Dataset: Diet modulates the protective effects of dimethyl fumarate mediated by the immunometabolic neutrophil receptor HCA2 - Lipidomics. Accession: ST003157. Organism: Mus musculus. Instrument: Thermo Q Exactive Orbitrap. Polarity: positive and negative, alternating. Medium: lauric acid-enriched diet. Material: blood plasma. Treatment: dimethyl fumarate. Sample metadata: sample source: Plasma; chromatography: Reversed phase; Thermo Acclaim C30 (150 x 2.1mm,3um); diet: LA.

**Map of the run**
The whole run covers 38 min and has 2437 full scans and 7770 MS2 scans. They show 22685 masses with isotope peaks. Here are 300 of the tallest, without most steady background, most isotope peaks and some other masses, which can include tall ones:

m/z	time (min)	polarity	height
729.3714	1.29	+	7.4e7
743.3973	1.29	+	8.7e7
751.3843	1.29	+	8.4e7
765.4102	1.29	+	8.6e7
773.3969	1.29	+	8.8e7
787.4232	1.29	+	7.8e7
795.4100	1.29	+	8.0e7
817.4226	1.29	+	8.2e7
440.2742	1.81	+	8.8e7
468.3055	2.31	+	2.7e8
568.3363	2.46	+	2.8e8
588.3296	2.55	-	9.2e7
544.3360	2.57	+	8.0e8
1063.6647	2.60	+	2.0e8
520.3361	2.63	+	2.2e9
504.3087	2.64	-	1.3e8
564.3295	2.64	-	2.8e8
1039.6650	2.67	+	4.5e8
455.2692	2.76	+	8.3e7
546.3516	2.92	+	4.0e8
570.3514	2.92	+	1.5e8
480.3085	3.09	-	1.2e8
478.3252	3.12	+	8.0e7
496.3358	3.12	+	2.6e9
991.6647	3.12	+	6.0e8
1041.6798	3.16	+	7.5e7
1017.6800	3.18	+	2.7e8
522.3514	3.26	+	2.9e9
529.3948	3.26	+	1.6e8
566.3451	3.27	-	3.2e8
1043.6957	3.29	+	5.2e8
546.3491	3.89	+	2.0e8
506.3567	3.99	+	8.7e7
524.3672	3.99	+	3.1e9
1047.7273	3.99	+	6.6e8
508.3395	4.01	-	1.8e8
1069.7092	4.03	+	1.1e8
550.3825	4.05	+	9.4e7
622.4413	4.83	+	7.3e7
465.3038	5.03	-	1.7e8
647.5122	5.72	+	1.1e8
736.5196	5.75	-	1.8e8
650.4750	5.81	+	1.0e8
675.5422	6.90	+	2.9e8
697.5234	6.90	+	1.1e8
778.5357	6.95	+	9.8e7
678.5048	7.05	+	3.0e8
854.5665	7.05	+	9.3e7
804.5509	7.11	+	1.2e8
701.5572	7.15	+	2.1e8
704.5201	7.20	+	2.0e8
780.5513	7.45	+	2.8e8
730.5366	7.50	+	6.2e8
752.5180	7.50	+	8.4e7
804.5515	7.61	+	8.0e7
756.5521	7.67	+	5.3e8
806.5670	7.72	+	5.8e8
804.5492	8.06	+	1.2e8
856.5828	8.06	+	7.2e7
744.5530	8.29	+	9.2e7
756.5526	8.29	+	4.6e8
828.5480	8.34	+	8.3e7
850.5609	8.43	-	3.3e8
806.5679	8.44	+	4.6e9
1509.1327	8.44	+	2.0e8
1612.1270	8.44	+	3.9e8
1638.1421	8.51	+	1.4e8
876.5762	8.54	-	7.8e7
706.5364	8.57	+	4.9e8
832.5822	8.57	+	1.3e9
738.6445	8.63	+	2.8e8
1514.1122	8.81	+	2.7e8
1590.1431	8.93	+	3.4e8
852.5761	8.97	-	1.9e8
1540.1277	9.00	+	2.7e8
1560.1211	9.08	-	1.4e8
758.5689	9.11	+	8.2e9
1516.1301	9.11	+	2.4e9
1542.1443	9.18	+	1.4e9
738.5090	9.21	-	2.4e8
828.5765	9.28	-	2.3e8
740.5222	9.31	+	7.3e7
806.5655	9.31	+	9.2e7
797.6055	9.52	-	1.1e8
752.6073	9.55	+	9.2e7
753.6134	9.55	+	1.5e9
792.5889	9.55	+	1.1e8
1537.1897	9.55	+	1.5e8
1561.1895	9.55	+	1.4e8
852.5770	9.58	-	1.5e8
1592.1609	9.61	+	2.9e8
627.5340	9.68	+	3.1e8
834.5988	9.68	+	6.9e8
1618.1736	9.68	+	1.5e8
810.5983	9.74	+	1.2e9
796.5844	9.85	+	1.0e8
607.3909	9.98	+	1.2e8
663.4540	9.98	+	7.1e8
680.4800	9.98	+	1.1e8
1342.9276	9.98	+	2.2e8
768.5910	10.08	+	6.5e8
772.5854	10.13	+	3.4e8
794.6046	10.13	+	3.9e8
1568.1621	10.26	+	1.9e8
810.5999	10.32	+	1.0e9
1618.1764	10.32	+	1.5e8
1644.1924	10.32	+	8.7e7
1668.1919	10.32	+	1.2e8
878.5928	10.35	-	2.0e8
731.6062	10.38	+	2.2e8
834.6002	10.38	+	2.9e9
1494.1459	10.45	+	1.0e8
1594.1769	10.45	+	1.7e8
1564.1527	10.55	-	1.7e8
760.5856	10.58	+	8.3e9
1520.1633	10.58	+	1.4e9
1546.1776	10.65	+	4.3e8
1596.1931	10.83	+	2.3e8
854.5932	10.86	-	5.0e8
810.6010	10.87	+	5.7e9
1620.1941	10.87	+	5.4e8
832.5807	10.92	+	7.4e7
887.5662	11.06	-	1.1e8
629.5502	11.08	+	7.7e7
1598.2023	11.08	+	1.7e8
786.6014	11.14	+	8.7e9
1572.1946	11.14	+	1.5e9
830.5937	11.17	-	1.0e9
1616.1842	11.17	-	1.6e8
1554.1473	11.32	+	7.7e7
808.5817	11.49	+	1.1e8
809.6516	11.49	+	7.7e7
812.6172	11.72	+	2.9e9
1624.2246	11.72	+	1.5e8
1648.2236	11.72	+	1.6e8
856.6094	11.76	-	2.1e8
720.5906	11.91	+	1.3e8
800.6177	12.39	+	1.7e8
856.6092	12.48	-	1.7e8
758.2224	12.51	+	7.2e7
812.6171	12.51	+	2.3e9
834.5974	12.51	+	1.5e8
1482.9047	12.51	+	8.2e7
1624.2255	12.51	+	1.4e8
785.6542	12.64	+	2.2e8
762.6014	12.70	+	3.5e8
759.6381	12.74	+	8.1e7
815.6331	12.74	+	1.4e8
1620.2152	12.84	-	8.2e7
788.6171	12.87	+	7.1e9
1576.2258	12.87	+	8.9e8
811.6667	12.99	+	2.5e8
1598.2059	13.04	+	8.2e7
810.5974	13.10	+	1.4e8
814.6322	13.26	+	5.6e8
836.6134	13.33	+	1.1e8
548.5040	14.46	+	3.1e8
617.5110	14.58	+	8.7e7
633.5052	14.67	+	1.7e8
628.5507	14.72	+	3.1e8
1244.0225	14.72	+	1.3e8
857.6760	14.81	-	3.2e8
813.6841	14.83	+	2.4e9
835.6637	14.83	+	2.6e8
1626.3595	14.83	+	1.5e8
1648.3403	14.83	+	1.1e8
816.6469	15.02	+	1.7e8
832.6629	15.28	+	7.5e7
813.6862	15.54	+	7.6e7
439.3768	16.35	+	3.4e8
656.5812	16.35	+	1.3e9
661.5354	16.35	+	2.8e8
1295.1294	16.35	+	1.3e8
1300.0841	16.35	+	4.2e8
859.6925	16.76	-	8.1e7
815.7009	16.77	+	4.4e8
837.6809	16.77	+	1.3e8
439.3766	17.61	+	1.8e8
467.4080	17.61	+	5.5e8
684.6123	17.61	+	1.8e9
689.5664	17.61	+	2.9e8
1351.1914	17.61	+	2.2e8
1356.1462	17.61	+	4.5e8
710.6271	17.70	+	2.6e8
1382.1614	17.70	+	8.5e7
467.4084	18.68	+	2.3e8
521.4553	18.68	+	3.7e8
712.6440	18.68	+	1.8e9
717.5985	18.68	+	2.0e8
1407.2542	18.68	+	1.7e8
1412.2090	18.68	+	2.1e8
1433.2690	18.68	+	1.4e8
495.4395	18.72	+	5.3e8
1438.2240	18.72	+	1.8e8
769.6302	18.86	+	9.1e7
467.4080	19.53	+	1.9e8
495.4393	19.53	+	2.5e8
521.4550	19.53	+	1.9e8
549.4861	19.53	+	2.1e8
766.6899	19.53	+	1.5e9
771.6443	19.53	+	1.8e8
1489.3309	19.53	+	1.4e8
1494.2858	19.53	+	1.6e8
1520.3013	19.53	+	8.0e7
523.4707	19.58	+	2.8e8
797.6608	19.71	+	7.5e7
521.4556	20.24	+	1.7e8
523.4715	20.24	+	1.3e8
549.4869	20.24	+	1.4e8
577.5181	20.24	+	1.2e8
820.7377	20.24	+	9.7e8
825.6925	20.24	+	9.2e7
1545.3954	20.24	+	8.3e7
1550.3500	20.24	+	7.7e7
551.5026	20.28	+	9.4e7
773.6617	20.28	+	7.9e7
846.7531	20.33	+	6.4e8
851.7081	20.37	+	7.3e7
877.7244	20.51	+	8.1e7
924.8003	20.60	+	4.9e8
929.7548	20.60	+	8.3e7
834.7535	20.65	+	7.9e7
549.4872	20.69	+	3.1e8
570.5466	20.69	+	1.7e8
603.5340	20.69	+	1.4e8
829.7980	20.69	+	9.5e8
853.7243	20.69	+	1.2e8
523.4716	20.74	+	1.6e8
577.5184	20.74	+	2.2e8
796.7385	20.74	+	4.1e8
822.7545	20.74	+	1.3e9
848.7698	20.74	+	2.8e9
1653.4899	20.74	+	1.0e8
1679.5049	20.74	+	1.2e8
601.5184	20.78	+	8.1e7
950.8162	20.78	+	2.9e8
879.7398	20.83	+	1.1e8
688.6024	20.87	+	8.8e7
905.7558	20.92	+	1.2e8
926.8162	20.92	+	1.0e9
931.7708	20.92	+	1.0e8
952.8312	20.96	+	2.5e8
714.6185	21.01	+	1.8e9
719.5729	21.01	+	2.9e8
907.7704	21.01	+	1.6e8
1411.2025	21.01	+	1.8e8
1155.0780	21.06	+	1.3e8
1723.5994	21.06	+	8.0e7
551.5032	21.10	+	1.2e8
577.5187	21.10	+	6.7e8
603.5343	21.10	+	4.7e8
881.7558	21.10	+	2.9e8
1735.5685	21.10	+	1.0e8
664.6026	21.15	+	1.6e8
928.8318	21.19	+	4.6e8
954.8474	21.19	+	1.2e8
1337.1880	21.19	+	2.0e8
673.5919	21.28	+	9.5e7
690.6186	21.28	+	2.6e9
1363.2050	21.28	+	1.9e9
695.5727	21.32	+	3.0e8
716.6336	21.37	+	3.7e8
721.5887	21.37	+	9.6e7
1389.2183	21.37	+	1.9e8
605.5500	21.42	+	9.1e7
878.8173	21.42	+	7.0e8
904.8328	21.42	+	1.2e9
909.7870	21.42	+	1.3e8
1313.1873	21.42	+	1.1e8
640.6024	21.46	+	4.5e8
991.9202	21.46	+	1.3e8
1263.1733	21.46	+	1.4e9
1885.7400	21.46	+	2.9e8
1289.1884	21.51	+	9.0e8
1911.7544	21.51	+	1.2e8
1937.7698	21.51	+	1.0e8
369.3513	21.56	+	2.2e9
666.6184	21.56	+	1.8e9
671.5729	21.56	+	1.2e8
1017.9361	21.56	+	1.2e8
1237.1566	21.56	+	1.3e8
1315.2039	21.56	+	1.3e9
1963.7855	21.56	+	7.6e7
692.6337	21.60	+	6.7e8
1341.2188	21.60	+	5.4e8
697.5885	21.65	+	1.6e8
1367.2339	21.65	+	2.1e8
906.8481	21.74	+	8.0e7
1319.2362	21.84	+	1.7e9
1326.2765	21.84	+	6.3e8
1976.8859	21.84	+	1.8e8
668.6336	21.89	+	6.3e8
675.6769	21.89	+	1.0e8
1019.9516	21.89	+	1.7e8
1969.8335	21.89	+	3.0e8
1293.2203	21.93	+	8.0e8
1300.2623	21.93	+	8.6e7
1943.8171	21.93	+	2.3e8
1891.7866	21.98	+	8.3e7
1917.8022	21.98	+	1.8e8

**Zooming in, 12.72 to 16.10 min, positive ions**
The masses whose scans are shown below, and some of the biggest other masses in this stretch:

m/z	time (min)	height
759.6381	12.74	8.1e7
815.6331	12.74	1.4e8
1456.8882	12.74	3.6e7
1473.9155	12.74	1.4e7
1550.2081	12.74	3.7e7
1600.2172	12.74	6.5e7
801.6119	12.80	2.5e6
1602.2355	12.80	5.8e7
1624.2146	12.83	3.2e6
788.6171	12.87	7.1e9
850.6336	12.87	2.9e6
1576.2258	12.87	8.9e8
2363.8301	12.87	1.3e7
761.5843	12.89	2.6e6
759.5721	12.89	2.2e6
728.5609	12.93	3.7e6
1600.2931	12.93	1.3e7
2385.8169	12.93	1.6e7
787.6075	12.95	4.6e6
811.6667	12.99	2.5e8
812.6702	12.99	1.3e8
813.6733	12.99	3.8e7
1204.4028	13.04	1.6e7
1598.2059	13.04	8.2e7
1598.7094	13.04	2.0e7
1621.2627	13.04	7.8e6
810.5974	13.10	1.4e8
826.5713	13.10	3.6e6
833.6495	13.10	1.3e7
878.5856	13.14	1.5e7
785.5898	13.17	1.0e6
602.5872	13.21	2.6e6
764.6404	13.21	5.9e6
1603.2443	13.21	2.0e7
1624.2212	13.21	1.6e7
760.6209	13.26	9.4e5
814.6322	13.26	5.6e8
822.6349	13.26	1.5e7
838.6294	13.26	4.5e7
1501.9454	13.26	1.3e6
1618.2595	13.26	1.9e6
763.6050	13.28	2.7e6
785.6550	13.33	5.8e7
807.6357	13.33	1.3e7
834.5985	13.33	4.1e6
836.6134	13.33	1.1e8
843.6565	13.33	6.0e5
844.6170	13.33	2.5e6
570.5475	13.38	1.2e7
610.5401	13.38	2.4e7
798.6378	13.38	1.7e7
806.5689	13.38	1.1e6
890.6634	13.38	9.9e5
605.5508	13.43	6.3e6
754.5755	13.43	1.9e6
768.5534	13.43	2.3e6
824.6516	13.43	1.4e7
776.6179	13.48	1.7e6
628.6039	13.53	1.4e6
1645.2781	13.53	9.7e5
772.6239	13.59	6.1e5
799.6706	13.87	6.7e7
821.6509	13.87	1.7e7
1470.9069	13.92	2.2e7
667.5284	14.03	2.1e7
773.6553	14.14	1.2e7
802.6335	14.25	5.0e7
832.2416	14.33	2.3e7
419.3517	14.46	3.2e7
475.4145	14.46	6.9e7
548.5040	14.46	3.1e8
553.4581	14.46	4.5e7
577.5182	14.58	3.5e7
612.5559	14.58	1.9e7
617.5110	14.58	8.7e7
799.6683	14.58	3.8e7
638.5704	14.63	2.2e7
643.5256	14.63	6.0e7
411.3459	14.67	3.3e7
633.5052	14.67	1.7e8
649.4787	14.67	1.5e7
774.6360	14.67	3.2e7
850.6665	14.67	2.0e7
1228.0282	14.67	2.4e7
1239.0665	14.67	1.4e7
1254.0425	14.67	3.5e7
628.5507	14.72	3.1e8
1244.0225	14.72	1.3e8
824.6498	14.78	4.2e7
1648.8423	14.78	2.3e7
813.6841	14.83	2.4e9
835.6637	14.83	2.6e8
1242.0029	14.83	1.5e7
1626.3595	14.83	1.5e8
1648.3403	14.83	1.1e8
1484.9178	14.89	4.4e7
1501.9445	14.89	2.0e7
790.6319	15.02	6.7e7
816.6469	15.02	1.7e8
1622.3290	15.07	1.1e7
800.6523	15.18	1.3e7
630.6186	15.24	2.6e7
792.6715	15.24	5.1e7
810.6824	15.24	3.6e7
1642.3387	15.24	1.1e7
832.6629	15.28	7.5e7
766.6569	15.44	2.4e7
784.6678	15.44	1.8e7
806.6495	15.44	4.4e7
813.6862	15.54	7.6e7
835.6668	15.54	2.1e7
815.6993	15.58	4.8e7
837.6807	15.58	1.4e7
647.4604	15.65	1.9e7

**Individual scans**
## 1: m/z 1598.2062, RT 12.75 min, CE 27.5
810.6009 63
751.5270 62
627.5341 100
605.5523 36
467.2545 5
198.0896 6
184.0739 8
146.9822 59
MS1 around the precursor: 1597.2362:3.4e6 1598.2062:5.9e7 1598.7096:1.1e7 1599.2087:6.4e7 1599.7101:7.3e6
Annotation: Best ion formula, uncertain: C88H172N2NaO16P2+. Another ion of the same compound would help confirm this. Much of the strong signal is not assigned to this ion.

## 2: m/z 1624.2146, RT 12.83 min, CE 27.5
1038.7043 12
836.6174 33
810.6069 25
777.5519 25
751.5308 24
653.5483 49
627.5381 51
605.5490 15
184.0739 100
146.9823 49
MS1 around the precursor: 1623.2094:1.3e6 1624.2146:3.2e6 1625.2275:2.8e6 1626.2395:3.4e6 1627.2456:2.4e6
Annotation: Best ion formula, uncertain: C92H173N2O16P2+. Another ion of the same compound would help confirm this. Much of the strong signal is not assigned to this ion.

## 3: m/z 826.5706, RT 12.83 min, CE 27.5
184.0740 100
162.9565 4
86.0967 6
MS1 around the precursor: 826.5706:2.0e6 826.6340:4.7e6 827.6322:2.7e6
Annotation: A weak lead: PC 36:1, C44H86NO8P, [M+K]+. Another ion of the same compound would help confirm this. The spectrum may be mixed.
Peak assignments: 162.9565 = C2H5KO4P+; 86.0967 = C5H12N+

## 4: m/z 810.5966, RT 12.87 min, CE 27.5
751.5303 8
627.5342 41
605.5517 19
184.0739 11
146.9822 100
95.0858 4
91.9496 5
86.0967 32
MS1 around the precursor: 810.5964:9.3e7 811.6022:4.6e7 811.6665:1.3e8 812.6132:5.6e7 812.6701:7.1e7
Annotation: Elutes with scan 3, and the two masses fit one molecule, C44H86NO8P, as [M+K]+ there and [M+Na]+ here. Without that clue: Low-mass fragments fit 86.0967 C5H12N+. No formula scored well. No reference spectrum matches. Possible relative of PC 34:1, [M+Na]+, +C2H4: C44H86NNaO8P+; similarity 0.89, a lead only.

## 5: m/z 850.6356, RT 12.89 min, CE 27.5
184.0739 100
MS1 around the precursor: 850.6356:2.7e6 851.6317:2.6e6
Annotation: Best ion formula, uncertain: C49H89NO8P+.
Peak assignments: 184.0739 = C5H15NO4P+

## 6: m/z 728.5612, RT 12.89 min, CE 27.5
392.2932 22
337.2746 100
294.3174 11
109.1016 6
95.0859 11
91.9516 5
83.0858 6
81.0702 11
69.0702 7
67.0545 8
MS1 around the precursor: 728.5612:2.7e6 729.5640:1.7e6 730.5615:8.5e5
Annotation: C41H79NO7P+; most likely C41H78NO7P as [M+H]+. No structure assigned. Class: Glycerophospholipids. This scan alone may not settle the call.
Peak assignments: 337.2746 = C21H37O3+; 294.3174 = C20H40N+; 109.1016 = C8H13+; 95.0859 = C7H11+; 83.0858 = C6H11+; 81.0702 = C6H9+; 69.0702 = C5H9+; 67.0545 = C5H7+

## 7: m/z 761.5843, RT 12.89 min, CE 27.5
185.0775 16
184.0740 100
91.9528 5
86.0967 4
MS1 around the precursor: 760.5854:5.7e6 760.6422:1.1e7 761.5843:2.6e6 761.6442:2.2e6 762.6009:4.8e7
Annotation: Probably PC 34:1, C42H82NO8P, as [M+H]+. What was isolated is the M+1 isotope of that ion.

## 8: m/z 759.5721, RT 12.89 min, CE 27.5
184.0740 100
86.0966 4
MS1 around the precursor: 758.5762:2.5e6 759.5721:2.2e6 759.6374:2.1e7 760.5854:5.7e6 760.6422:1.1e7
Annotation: Probably PC 34:2, C42H80NO8P, as [M+H]+. What was isolated is the M+1 isotope of that ion. The spectrum may be mixed.

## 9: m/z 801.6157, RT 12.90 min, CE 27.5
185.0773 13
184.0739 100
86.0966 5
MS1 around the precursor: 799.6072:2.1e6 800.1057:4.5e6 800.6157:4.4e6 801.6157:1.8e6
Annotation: Best ion formula, uncertain: C45H87NO8P+.

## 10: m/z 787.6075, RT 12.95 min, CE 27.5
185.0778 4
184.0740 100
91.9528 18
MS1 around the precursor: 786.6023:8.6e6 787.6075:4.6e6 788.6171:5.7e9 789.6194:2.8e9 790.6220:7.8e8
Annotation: Best ion formula, uncertain: C44H85NO8P+. What was isolated is the M+1 isotope of that ion.

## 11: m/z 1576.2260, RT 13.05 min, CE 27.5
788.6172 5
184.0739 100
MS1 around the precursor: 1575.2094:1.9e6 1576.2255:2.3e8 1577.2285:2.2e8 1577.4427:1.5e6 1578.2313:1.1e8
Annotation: Lipid PC 36:1 (C44H86NO8P, [2M+H]+); chains and positions are not fixed. Another ion of the same compound would help confirm this.
Peak assignments: 184.0739 = C5H15NO4P+

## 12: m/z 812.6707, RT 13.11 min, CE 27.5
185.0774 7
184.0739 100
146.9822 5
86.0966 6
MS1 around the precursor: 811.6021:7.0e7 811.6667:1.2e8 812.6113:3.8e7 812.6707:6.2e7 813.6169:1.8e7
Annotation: Probably SM 42:3;O2, C47H91N2O6P, as [M+H]+. What was isolated is the M+1 isotope of that ion.

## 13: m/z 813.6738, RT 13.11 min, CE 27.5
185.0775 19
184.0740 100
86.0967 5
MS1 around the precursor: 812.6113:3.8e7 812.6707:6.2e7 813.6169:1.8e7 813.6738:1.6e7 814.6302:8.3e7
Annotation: A weak lead: SM 42:3;O2, C47H91N2O6P, [M+H]+. What was isolated is the M+2 isotope of that ion. The spectrum may be mixed.

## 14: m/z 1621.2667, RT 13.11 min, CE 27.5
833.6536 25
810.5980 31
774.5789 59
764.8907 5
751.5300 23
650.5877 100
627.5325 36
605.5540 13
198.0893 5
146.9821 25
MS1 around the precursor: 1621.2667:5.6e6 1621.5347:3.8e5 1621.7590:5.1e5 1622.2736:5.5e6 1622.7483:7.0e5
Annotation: Best ion formula, uncertain: C90H180N3O16P2+. Another ion of the same compound would help confirm this. Much of the strong signal is not assigned to this ion.

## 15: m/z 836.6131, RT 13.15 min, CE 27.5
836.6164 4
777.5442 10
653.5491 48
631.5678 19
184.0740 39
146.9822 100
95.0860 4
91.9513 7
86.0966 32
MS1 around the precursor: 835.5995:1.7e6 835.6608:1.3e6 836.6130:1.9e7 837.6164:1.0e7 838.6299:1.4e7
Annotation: C46H88NNaO8P+; most likely C46H88NO8P as [M+Na]+. No structure assigned. Class: Glycerophospholipids.
Peak assignments: 836.6164 = C46H88NNaO8P+ precursor; 777.5442 = C43H79NaO8P+ (C3H9N lost); 146.9822 = C2H5NaO4P+; 95.0860 = C7H11+; 86.0966 = C5H12N+

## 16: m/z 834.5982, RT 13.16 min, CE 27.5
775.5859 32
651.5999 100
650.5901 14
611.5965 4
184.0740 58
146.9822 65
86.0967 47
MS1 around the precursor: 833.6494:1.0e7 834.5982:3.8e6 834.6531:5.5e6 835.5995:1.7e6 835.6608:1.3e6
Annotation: Probably PC 38:3, C46H86NO8P, as [M+Na]+. Another ion of the same compound would help confirm this. The spectrum may be mixed.
Peak assignments: 146.9822 = C2H5NaO4P+; 86.0967 = C5H12N+

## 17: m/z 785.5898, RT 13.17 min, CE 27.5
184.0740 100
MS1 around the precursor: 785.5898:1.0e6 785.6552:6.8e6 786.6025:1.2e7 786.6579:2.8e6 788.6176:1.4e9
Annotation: Best ion formula, uncertain: C42H84NNaO8P+. What was isolated is the M+1 isotope of that ion. The spectrum may be mixed.

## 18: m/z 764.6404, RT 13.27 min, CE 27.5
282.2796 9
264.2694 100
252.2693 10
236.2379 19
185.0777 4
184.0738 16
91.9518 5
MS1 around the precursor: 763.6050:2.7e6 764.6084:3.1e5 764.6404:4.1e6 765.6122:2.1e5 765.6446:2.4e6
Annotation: Probably HexCer 40:2;O2, C46H87NO8, as [M+H-H2O]+.
Peak assignments: 282.2796 = C18H36NO+; 264.2694 = C18H34N+; 252.2693 = C17H34N+; 236.2379 = C16H30N+

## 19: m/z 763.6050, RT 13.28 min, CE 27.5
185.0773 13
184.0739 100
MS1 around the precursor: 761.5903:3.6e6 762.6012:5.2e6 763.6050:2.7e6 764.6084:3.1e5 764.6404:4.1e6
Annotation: Probably PC 34:0, C42H84NO8P, as [M+H]+. What was isolated is the M+1 isotope of that ion.

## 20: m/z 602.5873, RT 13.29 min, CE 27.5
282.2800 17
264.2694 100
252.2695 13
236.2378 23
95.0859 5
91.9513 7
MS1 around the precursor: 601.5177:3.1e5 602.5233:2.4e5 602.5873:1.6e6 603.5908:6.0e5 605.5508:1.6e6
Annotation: ceramide; Cer 18:1;O2/22:1; C40H77NO3; [M+H-H2O]+. Double-bond positions are not determined.
Peak assignments: 282.2800 = C18H36NO+; 264.2694 = C18H34N+; 252.2695 = C17H34N+; 236.2378 = C16H30N+; 95.0859 = C7H11+

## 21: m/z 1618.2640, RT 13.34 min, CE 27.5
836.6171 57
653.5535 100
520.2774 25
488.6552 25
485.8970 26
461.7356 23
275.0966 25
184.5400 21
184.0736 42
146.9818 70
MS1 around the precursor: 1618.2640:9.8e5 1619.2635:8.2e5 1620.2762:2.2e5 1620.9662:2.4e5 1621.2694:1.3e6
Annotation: Best ion formula, uncertain: C92H176N2NaO14P2+. Another ion of the same compound would help confirm this. Much of the strong signal is not assigned to this ion.

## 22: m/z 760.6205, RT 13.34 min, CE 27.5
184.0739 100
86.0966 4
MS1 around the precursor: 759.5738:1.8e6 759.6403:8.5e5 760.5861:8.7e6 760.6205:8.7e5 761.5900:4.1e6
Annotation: Lipid PC O-35:1 (C43H86NO7P, [M+H]+); chains and positions are not fixed.
Peak assignments: 184.0739 = C5H15NO4P+; 86.0966 = C5H12N+

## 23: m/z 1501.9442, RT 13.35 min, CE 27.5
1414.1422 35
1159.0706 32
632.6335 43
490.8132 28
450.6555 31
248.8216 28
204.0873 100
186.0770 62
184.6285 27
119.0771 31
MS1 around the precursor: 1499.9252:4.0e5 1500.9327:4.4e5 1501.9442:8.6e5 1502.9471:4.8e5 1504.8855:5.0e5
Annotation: Best ion formula, uncertain: C73H137N4O27+. Another ion of the same compound would help confirm this. Much of the strong signal is not assigned to this ion.

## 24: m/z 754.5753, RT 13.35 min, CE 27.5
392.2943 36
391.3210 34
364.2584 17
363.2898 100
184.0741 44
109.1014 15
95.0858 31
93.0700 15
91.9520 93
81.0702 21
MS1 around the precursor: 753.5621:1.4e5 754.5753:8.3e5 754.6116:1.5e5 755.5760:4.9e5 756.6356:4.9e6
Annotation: Composition C43H81NO7P+; not identified further.
Peak assignments: 391.3210 = C25H43O3+; 363.2898 = C23H39O3+; 184.0741 = C5H15NO4P+; 109.1014 = C8H13+; 95.0858 = C7H11+; 93.0700 = C7H9+; 81.0702 = C6H9+

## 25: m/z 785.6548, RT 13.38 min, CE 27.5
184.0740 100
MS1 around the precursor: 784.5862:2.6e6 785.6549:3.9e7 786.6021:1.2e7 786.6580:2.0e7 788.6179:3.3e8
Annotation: Lipid SM 40:2;O2 (C45H89N2O6P, [M+H]+); chains and positions are not fixed.
Peak assignments: 184.0740 = C5H15NO4P+

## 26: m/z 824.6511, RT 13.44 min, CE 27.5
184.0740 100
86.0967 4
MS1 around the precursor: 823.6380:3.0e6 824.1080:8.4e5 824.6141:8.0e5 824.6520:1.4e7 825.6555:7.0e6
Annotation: Lipid: PC O-40:4 (C48H90NO7P, [M+H]+). Sum composition; the individual chains are not resolved.
Peak assignments: 184.0740 = C5H15NO4P+; 86.0967 = C5H12N+

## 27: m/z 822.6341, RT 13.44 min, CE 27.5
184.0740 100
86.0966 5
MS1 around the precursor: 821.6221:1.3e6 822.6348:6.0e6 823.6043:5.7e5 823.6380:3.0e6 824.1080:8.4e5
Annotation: ether phosphatidylcholine; PC O-40:5; C48H88NO7P; [M+H]+.
Peak assignments: 184.0740 = C5H15NO4P+; 86.0966 = C5H12N+

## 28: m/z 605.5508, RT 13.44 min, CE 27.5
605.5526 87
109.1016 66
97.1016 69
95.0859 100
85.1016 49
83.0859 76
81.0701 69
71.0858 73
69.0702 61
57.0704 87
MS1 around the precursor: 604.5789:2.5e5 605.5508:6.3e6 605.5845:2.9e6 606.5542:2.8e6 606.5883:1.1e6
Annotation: Composition C39H73O4+; not identified further. Class: Glycerolipids.
Peak assignments: 605.5526 = C39H73O4+ precursor; 109.1016 = C8H13+; 97.1016 = C7H13+; 95.0859 = C7H11+; 85.1016 = C6H13+; 83.0859 = C6H11+; 81.0701 = C6H9+; 71.0858 = C5H11+; 69.0702 = C5H9+; 57.0704 = C4H9+

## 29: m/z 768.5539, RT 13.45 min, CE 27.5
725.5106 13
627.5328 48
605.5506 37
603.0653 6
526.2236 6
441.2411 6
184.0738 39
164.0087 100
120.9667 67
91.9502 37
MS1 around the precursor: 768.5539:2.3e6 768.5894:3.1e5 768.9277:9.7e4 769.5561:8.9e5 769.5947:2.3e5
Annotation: Composition C41H80NNaO8P+; not identified further. Class: Glycerophospholipids.
Peak assignments: 725.5106 = C39H75NaO8P+ (C2H5N lost); 627.5328 = C39H72NaO4+; 441.2411 = C21H39NaO6P+; 164.0087 = C2H8NNaO4P+

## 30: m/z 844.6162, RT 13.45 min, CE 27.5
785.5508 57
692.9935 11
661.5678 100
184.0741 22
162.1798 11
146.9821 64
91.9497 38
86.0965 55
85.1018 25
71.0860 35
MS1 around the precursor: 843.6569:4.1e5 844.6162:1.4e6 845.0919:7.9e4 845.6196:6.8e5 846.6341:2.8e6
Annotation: Comes out with scan 27, and together they fit one molecule, C48H88NO7P, as [M+H]+ there and [M+Na]+ here. Probably PC O-40:5, C48H88NO7P, as [M+Na]+. This scan alone may not settle the call.
Peak assignments: 785.5508 = C45H79NaO7P+ (C3H9N lost); 146.9821 = C2H5NaO4P+; 86.0965 = C5H12N+; 85.1018 = C6H13+; 71.0860 = C5H11+

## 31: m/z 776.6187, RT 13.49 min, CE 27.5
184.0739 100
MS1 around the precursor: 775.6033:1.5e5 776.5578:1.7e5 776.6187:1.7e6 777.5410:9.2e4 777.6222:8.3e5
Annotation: Fragments are those of a phosphatidylcholine. Mass fits PC 35:0, C43H86NO8P, as [M+H]+. Only the total of carbons and double bonds is known.
Peak assignments: 184.0739 = C5H15NO4P+

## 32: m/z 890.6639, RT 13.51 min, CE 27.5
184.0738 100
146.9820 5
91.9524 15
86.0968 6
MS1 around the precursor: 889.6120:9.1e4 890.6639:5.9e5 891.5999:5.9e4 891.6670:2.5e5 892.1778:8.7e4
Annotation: Lipid PC 44:6 (C52H92NO8P, [M+H]+); chains and positions are not fixed.
Peak assignments: 184.0738 = C5H15NO4P+; 86.0968 = C5H12N+

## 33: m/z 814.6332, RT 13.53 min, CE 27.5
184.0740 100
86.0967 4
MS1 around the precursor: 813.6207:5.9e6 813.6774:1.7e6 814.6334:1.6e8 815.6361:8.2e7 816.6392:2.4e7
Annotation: This mass peaks at the same time as that of scan 15, and the two masses fit one molecule, C46H88NO8P, as [M+Na]+ there and [M+H]+ here. That would make the ion C46H89NO8P+.
Peak assignments: 184.0740 = C5H15NO4P+; 86.0967 = C5H12N+

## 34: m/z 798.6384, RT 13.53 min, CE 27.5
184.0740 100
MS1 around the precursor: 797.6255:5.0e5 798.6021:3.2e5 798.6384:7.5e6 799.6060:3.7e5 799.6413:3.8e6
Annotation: Level 3: PC O-38:3 | C46H88NO7P | [M+H]+. Sum composition; the individual chains are not resolved.
Peak assignments: 184.0740 = C5H15NO4P+

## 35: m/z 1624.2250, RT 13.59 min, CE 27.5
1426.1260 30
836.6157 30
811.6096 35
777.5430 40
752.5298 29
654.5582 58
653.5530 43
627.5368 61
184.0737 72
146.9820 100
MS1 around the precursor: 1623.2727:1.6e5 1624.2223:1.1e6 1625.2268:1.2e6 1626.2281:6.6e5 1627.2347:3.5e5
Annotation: Best ion formula, uncertain: C92H173N2O16P2+. Another ion of the same compound would help confirm this. Much of the strong signal is not assigned to this ion.

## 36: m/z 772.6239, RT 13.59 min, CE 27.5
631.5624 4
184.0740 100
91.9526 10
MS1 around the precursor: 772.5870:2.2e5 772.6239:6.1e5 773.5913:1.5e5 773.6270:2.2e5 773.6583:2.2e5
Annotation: Level 3: PC O-36:2 | C44H86NO7P | [M+H]+. Sum composition; the individual chains are not resolved.
Peak assignments: 184.0740 = C5H15NO4P+

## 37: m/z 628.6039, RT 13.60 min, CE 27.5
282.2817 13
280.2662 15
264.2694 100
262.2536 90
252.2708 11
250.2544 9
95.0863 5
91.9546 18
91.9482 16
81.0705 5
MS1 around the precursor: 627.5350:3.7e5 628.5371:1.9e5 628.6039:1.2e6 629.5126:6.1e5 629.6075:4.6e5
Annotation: [M+H-H2O]+ of Cer 42:3;O2, C42H79NO3 (rule-based lipid annotation). Sum composition; the individual chains are not resolved.
Peak assignments: 282.2817 = C18H36NO+; 280.2662 = C18H34NO+; 264.2694 = C18H34N+; 262.2536 = C18H32N+; 252.2708 = C17H34N+; 250.2544 = C17H32N+; 95.0863 = C7H11+; 81.0705 = C6H9+

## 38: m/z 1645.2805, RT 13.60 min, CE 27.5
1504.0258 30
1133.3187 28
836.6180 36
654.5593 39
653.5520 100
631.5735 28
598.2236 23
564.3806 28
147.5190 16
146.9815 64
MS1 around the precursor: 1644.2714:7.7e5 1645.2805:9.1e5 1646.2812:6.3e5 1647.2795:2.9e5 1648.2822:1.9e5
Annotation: Best ion formula, uncertain: C92H180N3O16P2+. Another ion of the same compound would help confirm this. Much of the strong signal is not assigned to this ion.

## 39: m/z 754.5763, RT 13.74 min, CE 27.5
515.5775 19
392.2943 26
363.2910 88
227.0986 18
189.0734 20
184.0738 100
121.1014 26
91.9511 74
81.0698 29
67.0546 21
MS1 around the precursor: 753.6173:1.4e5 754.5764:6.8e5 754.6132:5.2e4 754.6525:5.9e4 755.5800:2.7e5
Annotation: Composition C43H81NO7P+; not identified further. Class: Glycerophospholipids.
Peak assignments: 363.2910 = C23H39O3+; 184.0738 = C5H15NO4P+; 121.1014 = C9H13+; 81.0698 = C6H9+; 67.0546 = C5H7+

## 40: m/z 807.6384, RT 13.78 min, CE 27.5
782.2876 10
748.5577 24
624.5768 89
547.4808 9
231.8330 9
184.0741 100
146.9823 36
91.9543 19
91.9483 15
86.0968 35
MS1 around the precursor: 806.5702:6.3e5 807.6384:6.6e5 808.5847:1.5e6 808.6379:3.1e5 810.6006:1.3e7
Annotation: This mass peaks at the same time as that of scan 25, and the two masses fit one molecule, C45H89N2O6P, as [M+H]+ there and [M+Na]+ here. The ion is then C45H89N2NaO6P+.
Peak assignments: 748.5577 = C42H80NNaO6P+ (C3H9N lost); 146.9823 = C2H5NaO4P+; 86.0968 = C5H12N+

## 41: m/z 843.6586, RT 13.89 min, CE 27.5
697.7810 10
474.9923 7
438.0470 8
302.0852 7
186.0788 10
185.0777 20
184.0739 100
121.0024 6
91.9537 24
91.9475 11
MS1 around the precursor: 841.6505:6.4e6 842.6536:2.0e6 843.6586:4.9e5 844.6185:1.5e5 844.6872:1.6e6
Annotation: A weak lead: PC 37:1, C45H88NO8P, [M+CH3CN+H]+. Another ion of the same compound would help confirm this.
Peak assignments: 184.0739 = C5H15NO4P+

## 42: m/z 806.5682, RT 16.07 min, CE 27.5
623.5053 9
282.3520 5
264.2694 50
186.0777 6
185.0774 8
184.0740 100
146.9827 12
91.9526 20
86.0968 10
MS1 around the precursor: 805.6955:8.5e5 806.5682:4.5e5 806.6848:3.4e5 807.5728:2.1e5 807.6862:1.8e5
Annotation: C46H81NO8P+; most likely C46H80NO8P as [M+H]+. No structure assigned.
Peak assignments: 264.2694 = C18H34N+; 184.0740 = C5H15NO4P+; 86.0968 = C5H12N+

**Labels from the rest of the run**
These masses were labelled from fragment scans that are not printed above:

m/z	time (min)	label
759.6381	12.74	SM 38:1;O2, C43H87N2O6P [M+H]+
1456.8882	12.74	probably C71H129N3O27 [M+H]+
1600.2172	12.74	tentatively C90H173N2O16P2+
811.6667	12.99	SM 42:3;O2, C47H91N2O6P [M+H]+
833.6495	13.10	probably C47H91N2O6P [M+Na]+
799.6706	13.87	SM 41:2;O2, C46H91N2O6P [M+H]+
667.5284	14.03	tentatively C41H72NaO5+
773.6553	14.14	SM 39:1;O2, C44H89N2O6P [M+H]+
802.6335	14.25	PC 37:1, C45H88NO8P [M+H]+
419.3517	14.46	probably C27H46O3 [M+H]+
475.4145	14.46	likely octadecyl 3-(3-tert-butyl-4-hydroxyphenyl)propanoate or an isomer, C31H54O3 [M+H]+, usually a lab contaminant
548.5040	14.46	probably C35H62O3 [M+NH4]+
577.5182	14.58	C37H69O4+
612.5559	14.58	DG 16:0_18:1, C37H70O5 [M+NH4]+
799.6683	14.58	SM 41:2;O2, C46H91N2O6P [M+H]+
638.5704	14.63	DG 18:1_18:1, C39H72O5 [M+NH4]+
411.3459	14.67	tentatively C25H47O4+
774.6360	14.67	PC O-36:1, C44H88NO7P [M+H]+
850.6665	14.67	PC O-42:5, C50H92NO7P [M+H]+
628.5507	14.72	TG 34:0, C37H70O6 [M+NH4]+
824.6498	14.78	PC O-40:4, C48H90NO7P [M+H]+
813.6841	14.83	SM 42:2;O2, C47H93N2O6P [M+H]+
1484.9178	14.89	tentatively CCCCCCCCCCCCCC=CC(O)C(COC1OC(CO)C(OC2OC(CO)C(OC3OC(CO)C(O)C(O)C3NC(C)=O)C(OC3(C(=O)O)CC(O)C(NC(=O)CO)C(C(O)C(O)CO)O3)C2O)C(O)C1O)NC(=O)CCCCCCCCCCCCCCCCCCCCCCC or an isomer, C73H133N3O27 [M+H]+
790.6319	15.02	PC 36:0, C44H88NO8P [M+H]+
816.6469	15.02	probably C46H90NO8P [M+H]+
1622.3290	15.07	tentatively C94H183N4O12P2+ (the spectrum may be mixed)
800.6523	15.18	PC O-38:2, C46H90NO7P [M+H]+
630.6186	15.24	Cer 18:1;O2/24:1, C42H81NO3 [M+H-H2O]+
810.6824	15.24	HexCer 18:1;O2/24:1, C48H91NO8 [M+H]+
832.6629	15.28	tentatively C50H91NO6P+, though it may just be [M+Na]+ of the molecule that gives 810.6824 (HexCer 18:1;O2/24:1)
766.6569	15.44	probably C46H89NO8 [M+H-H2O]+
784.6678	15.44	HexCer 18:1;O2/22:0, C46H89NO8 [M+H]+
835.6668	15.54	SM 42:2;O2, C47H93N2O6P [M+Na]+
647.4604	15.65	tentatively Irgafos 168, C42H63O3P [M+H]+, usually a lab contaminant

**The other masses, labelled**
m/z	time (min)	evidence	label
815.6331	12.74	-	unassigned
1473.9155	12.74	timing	probably [M+NH4]+ of the molecule that gives 1456.8882 (C71H129N3O27)
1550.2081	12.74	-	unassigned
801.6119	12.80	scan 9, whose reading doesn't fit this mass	unassigned
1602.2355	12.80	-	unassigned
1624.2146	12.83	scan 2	tentatively C92H173N2O16P2+ (the spectrum may be mixed)
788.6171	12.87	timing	probably [M+H]+ of the molecule that gives 1576.2258 (likely PC 36:1)
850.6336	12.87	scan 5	tentatively C49H89NO8P+
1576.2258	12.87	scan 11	likely PC 36:1, C44H86NO8P [2M+H]+
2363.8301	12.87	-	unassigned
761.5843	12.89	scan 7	perhaps an isotope peak of C42H83NO8P+
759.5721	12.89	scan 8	perhaps an isotope peak of C42H81NO8P+
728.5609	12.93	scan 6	probably C41H78NO7P [M+H]+
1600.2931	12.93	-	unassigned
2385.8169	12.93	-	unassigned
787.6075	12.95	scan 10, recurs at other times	perhaps an isotope peak of C44H85NO8P+ (perhaps background, or a peak's tail)
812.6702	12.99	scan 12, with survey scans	probably an isotope peak of 811.6667
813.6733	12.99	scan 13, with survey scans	probably an isotope peak of 811.6667
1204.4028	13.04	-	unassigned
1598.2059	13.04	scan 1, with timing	probably [2M+Na]+ of the molecule that gives 826.5713 (tentatively PC 36:1)
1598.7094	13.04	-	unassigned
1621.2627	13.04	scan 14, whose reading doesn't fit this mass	unassigned
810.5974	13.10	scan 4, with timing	probably [M+Na]+ of the molecule that gives 826.5713 (tentatively PC 36:1)
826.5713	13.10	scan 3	tentatively PC 36:1, C44H86NO8P [M+K]+ (the spectrum may be mixed)
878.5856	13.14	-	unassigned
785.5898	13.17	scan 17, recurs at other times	perhaps an isotope peak of C42H84NNaO8P+ (perhaps background, or a peak's tail)
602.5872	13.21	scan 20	Cer 18:1;O2/22:1, C40H77NO3 [M+H-H2O]+
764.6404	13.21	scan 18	likely HexCer 40:2;O2, C46H87NO8 [M+H-H2O]+
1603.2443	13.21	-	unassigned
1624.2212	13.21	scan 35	tentatively C92H173N2O16P2+ (the spectrum may be mixed)
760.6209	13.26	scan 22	PC O-35:1, C43H86NO7P [M+H]+
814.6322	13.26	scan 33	probably C46H88NO8P [M+H]+
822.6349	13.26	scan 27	PC O-40:5, C48H88NO7P [M+H]+
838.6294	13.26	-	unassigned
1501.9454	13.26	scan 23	tentatively C73H137N4O27+ (the spectrum may be mixed)
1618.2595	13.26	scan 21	tentatively C92H176N2NaO14P2+ (the spectrum may be mixed)
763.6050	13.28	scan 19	perhaps an isotope peak of C42H85NO8P+
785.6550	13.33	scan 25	SM 40:2;O2, C45H89N2O6P [M+H]+
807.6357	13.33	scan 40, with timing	probably [M+Na]+ of the molecule that gives 785.6550 (SM 40:2;O2)
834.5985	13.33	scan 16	likely PC 38:3, C46H86NO8P [M+Na]+ (the spectrum may be mixed)
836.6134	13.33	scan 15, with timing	probably [M+Na]+ of the molecule that gives 814.6322 (C46H88NO8P)
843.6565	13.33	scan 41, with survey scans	probably an isotope peak of 840.6459, and not the ion that its scan alone suggests
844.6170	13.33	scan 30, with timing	probably [M+Na]+ of the molecule that gives 822.6349 (PC O-40:5)
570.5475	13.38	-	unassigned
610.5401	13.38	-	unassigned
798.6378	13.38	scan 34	PC O-38:3, C46H88NO7P [M+H]+
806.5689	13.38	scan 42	probably C46H80NO8P [M+H]+
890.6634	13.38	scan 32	PC 44:6, C52H92NO8P [M+H]+
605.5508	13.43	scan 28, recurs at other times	C39H73O4+ (perhaps background, or a peak's tail)
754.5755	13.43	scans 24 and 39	C43H81NO7P+
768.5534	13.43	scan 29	C41H80NNaO8P+
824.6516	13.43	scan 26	PC O-40:4, C48H90NO7P [M+H]+
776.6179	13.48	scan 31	PC 35:0, C43H86NO8P [M+H]+
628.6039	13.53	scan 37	Cer 42:3;O2, C42H79NO3 [M+H-H2O]+
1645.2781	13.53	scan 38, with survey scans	probably an isotope peak of 1644.2743, and not the ion that its scan alone suggests
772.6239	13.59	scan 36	PC O-36:2, C44H86NO7P [M+H]+
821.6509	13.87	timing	probably [M+Na]+ of the molecule that gives 799.6706 (SM 41:2;O2)
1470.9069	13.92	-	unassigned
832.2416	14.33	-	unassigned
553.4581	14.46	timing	probably [M+Na]+ of the molecule that gives 548.5040 (C35H62O3)
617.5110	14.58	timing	probably [M+Na]+ of the molecule that gives 612.5559 (DG 16:0_18:1)
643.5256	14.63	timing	probably [M+Na]+ of the molecule that gives 638.5704 (DG 18:1_18:1)
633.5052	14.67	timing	probably [M+Na]+ of the molecule that gives 628.5507 (TG 34:0)
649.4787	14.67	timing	probably [M+K]+ of the molecule that gives 628.5507 (TG 34:0)
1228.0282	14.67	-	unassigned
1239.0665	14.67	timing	probably [2M+NH4]+ of the molecule that gives 628.5507 (TG 34:0)
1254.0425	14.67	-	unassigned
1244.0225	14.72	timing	probably [2M+Na]+ of the molecule that gives 628.5507 (TG 34:0)
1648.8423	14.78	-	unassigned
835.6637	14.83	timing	probably [M+Na]+ of the molecule that gives 813.6841 (SM 42:2;O2)
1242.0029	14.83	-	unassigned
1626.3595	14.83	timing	probably [2M+H]+ of the molecule that gives 813.6841 (SM 42:2;O2)
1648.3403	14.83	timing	probably [2M+Na]+ of the molecule that gives 813.6841 (SM 42:2;O2)
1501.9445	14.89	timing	probably [M+NH4]+ of the molecule that gives 1484.9178 (C73H133N3O27)
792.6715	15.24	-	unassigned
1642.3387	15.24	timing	probably [2M+Na]+ of the molecule that gives 810.6824 (HexCer 18:1;O2/24:1)
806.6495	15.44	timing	probably [M+Na]+ of the molecule that gives 784.6678 (HexCer 18:1;O2/22:0)
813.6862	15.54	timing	probably [M+H]+ of the molecule that gives 835.6668 (SM 42:2;O2)
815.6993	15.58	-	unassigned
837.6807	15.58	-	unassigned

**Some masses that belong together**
- At 12.74 min, 2 masses probably come from one molecule, C71H129N3O27: 1456.8882 [M+H]+ and 1473.9155 [M+NH4]+.
- At 12.87 min, 2 masses probably come from one molecule, likely PC 36:1 (C44H86NO8P): 1576.2258 [2M+H]+ and 788.6171 [M+H]+.
- At 13.10 min, 3 masses probably come from one molecule, tentatively PC 36:1 (C44H86NO8P): 826.5713 [M+K]+, 810.5974 [M+Na]+ and 1598.2059 [2M+Na]+.
- At 13.26 min, 2 masses probably come from one molecule, PC O-40:5 (C48H88NO7P): 822.6349 [M+H]+ and 844.6170 [M+Na]+.
- At 13.26 min, 2 masses probably come from one molecule, C46H88NO8P: 814.6322 [M+H]+ and 836.6134 [M+Na]+.
- At 13.33 min, 2 masses probably come from one molecule, SM 40:2;O2 (C45H89N2O6P): 785.6550 [M+H]+ and 807.6357 [M+Na]+.
- At 13.87 min, 2 masses probably come from one molecule, SM 41:2;O2 (C46H91N2O6P): 799.6706 [M+H]+ and 821.6509 [M+Na]+.
- At 14.46 min, 2 masses probably come from one molecule, C35H62O3: 548.5040 [M+NH4]+ and 553.4581 [M+Na]+.
- At 14.58 min, 2 masses probably come from one molecule, DG 16:0_18:1 (C37H70O5): 612.5559 [M+NH4]+ and 617.5110 [M+Na]+.
- At 14.63 min, 2 masses probably come from one molecule, DG 18:1_18:1 (C39H72O5): 638.5704 [M+NH4]+ and 643.5256 [M+Na]+.
- At 14.72 min, 5 masses probably come from one molecule, TG 34:0 (C37H70O6): 628.5507 [M+NH4]+, 633.5052 [M+Na]+, 649.4787 [M+K]+, 1244.0225 [2M+Na]+ and 1239.0665 [2M+NH4]+.
- At 14.83 min, 4 masses probably come from one molecule, SM 42:2;O2 (C47H93N2O6P): 813.6841 [M+H]+, 835.6637 [M+Na]+, 1626.3595 [2M+H]+ and 1648.3403 [2M+Na]+.
- At 14.89 min, 2 masses probably come from one molecule, tentatively CCCCCCCCCCCCCC=CC(O)C(COC1OC(CO)C(OC2OC(CO)C(OC3OC(CO)C(O)C(O)C3NC(C)=O)C(OC3(C(=O)O)CC(O)C(NC(=O)CO)C(C(O)C(O)CO)O3)C2O)C(O)C1O)NC(=O)CCCCCCCCCCCCCCCCCCCCCCC or an isomer (C73H133N3O27): 1484.9178 [M+H]+ and 1501.9445 [M+NH4]+.
- At 15.24 min, 2 masses probably come from one molecule, HexCer 18:1;O2/24:1 (C48H91NO8): 810.6824 [M+H]+ and 1642.3387 [2M+Na]+.
- At 15.44 min, 2 masses probably come from one molecule, HexCer 18:1;O2/22:0 (C46H89NO8): 784.6678 [M+H]+ and 806.6495 [M+Na]+.
- At 15.54 min, 2 masses probably come from one molecule, SM 42:2;O2 (C47H93N2O6P): 835.6668 [M+Na]+ and 813.6862 [M+H]+.